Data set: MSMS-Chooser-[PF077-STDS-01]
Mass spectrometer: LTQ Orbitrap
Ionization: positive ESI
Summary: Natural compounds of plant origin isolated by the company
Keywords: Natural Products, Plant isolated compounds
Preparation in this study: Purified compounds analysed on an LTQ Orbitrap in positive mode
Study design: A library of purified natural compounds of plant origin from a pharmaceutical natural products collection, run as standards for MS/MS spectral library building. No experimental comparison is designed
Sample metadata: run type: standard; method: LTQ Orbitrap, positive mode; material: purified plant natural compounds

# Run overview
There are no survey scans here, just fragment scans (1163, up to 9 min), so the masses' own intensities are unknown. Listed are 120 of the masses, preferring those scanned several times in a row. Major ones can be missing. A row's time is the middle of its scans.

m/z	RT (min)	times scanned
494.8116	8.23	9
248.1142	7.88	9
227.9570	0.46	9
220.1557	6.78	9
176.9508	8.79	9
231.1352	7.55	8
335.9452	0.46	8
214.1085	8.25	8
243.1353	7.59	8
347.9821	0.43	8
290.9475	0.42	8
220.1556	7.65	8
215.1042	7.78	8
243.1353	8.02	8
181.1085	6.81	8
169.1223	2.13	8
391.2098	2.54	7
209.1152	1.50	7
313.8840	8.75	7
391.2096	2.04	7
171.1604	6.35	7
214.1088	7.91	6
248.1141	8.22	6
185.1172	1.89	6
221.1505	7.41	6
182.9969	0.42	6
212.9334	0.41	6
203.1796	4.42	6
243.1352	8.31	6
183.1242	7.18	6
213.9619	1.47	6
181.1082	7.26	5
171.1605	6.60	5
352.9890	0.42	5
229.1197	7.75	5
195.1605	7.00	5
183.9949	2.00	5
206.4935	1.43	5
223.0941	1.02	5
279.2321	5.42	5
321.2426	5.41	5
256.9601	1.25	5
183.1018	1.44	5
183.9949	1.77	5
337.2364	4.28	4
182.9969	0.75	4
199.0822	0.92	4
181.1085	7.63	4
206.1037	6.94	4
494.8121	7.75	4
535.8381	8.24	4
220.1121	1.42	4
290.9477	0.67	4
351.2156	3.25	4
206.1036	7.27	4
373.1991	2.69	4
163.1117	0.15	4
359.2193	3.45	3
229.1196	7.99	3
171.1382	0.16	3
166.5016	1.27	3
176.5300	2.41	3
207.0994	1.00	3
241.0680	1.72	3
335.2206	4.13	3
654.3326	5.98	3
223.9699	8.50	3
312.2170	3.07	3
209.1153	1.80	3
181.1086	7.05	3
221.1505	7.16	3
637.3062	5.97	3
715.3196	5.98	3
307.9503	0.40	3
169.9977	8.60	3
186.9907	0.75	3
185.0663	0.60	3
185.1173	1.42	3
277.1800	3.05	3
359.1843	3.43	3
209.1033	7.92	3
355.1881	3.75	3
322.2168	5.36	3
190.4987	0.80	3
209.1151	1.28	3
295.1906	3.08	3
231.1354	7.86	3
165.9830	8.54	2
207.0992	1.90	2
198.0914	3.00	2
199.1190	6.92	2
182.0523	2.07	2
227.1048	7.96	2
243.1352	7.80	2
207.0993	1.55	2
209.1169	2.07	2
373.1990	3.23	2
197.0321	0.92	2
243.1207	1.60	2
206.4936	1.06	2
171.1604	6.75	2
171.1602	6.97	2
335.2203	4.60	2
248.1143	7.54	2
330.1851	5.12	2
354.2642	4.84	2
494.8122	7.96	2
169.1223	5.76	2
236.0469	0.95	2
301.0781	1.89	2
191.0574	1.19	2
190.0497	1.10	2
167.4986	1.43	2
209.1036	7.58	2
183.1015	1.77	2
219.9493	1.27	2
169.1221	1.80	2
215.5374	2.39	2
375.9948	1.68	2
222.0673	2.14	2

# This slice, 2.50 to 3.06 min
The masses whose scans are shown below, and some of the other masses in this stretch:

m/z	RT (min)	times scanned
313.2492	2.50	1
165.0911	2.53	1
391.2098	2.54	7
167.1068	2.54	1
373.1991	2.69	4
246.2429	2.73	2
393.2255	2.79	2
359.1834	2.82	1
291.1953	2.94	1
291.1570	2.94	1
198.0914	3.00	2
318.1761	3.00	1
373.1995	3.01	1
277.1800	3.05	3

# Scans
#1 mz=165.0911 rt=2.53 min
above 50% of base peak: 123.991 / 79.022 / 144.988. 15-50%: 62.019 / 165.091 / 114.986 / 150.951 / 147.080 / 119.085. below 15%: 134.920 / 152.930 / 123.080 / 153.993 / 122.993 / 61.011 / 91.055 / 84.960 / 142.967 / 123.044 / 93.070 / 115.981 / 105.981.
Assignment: C10H13O2+; most likely C10H12O2 as [M+H]+. No structure assigned. Some main peaks are unassigned, so the spectrum may be mixed.

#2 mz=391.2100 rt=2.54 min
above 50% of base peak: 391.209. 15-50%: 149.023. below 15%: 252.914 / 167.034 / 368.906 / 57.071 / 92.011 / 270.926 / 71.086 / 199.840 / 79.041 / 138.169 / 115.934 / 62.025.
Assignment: Best ion formula, uncertain: C20H32NaO6+. (p = 0.68).
Peaks:
- m/z 391.209 C20H32NaO6+ (precursor)
- m/z 167.034 C8H7O4+
- m/z 149.023 C8H5O3+
- m/z 71.086 C5H11+
- m/z 57.071 C4H9+
Ranked candidates for C20H32O6 [M+Na]+:
- Rhomotoxin, CC1(O)CC23CC(O)C4(O)C(C5OC5C4(C)C)C(C)(O)C2CCC1C3O 17%
- something else 83%

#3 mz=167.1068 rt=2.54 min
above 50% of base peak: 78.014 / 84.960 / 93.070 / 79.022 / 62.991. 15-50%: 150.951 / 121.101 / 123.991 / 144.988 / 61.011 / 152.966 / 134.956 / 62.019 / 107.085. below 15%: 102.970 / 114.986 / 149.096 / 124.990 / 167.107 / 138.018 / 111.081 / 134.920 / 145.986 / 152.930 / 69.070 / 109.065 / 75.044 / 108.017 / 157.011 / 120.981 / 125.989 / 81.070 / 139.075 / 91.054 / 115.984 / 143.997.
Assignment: C10H15O2+; most likely C10H14O2 as [M+H]+. No structure assigned. Some main peaks are unassigned, so the spectrum may be mixed.

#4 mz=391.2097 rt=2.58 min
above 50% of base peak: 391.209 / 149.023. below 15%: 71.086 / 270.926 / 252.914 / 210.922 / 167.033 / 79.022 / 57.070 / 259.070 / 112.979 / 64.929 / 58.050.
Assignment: Best ion formula, uncertain: C20H32NaO6+. This scan alone may not settle the call. (p = 0.75).
Peaks:
- m/z 391.209 C20H32NaO6+ (precursor)
- m/z 149.023 C8H5O3+
- m/z 71.086 C5H11+
- m/z 57.070 C4H9+

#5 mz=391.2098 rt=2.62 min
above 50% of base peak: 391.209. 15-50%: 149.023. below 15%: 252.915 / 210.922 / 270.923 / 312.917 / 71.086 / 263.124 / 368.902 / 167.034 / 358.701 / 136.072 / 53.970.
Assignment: Best ion formula, uncertain: C20H32NaO6+. (p = 0.70).
Peaks:
- m/z 391.209 C20H32NaO6+ (precursor)
- m/z 263.124 C13H20NaO4+
- m/z 167.034 C8H7O4+
- m/z 149.023 C8H5O3+
- m/z 71.086 C5H11+

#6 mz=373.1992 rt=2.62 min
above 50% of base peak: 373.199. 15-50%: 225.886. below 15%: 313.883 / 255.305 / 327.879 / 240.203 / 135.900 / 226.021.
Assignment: Best ion formula, uncertain: C20H30NaO5+. This ion alone may not settle the call.

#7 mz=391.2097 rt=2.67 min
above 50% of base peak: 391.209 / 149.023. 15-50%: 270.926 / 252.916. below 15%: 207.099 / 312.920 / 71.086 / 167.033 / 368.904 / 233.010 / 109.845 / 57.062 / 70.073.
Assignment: Best ion formula, uncertain: C20H32NaO6+. (p = 0.77).
Peaks:
- m/z 391.209 C20H32NaO6+ (precursor)
- m/z 207.099 C10H16NaO3+
- m/z 167.033 C8H7O4+
- m/z 149.023 C8H5O3+
- m/z 71.086 C5H11+

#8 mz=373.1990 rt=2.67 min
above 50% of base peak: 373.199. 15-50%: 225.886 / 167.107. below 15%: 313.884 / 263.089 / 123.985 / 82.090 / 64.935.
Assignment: Best ion formula, uncertain: C20H30NaO5+.

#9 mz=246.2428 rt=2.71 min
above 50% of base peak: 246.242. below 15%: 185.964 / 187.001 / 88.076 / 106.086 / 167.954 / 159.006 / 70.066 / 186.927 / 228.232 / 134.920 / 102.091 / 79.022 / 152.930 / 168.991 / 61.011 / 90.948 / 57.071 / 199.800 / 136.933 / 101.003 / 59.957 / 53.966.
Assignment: The ion is C14H32NO2+.

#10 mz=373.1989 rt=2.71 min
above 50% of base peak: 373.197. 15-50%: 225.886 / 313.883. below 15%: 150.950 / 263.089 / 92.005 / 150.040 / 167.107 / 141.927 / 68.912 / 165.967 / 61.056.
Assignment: Best ion formula, uncertain: C20H30NaO5+.

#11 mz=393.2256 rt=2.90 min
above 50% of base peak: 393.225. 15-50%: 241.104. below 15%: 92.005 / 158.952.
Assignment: Best ion formula, uncertain: C20H34NaO6+.

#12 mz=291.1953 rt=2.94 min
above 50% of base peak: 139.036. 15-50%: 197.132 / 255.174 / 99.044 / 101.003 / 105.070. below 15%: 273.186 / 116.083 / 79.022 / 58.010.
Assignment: Losses from the precursor: H2O to 273.186, 2 H2O to 255.174. Low-mass fragments fit 105.070 C8H9+. No formula scored well. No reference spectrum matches.

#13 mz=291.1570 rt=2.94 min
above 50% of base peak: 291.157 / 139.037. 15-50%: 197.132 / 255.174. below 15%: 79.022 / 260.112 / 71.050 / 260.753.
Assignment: Best ion formula, uncertain: C15H24NaO4+. (p = 0.51).
Peaks:
- m/z 291.157 C15H24NaO4+ (precursor)
- m/z 197.132 C15H17+
- m/z 139.037 C5H8NaO3+
- m/z 71.050 C4H7O+

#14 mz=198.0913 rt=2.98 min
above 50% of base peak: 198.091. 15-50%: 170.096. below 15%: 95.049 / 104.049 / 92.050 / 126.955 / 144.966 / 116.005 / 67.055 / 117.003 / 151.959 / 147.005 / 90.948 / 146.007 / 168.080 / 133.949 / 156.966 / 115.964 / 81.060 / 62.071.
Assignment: Best ion formula, uncertain: C13H12NO+. This spectrum alone may not be enough to confirm it. (p = 0.69).
Peaks:
- m/z 198.091 C13H12NO+ (precursor)
- m/z 170.096 C12H12N+
- m/z 168.080 C12H10N+
- m/z 104.049 C7H6N+
- m/z 95.049 C6H7O+
- m/z 92.050 C6H6N+
- m/z 67.055 C5H7+
Ranked candidates for C13H11NO [M+H]+:
- N,N-diphenylformamide, O=CN(c1ccccc1)c1ccccc1 42%
- something else 58%

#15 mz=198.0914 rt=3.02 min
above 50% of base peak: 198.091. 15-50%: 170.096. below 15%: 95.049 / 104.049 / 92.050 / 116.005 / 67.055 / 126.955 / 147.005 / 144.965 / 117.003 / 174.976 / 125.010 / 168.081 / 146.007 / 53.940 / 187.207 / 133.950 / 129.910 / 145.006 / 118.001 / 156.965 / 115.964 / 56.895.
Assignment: Best ion formula, uncertain: C13H12NO+. This spectrum alone may not be enough to confirm it. (p = 0.76).
Peaks:
- m/z 198.091 C13H12NO+ (precursor)
- m/z 170.096 C12H12N+
- m/z 168.081 C12H10N+
- m/z 104.049 C7H6N+
- m/z 95.049 C6H7O+
- m/z 92.050 C6H6N+
- m/z 67.055 C5H7+
Ranked candidates for C13H11NO [M+H]+:
- N,N-diphenylformamide, O=CN(c1ccccc1)c1ccccc1 48%
- something else 52%

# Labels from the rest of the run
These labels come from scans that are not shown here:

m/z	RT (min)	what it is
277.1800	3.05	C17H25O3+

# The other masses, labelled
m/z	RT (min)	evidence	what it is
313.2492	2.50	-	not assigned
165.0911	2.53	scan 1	probably C10H12O2 [M+H]+ (the spectrum may be mixed)
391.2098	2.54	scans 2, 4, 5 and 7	tentatively C20H32NaO6+
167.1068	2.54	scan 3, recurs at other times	probably C10H14O2 [M+H]+ (the spectrum may be mixed) (perhaps background, or a peak's tail)
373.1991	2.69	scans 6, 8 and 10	tentatively C20H30NaO5+
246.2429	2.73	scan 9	probably C14H32NO2+
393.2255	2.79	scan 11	tentatively C20H34NaO6+
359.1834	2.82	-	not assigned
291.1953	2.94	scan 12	not assigned
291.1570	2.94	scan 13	tentatively C15H24NaO4+
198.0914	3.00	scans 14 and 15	tentatively C13H12NO+
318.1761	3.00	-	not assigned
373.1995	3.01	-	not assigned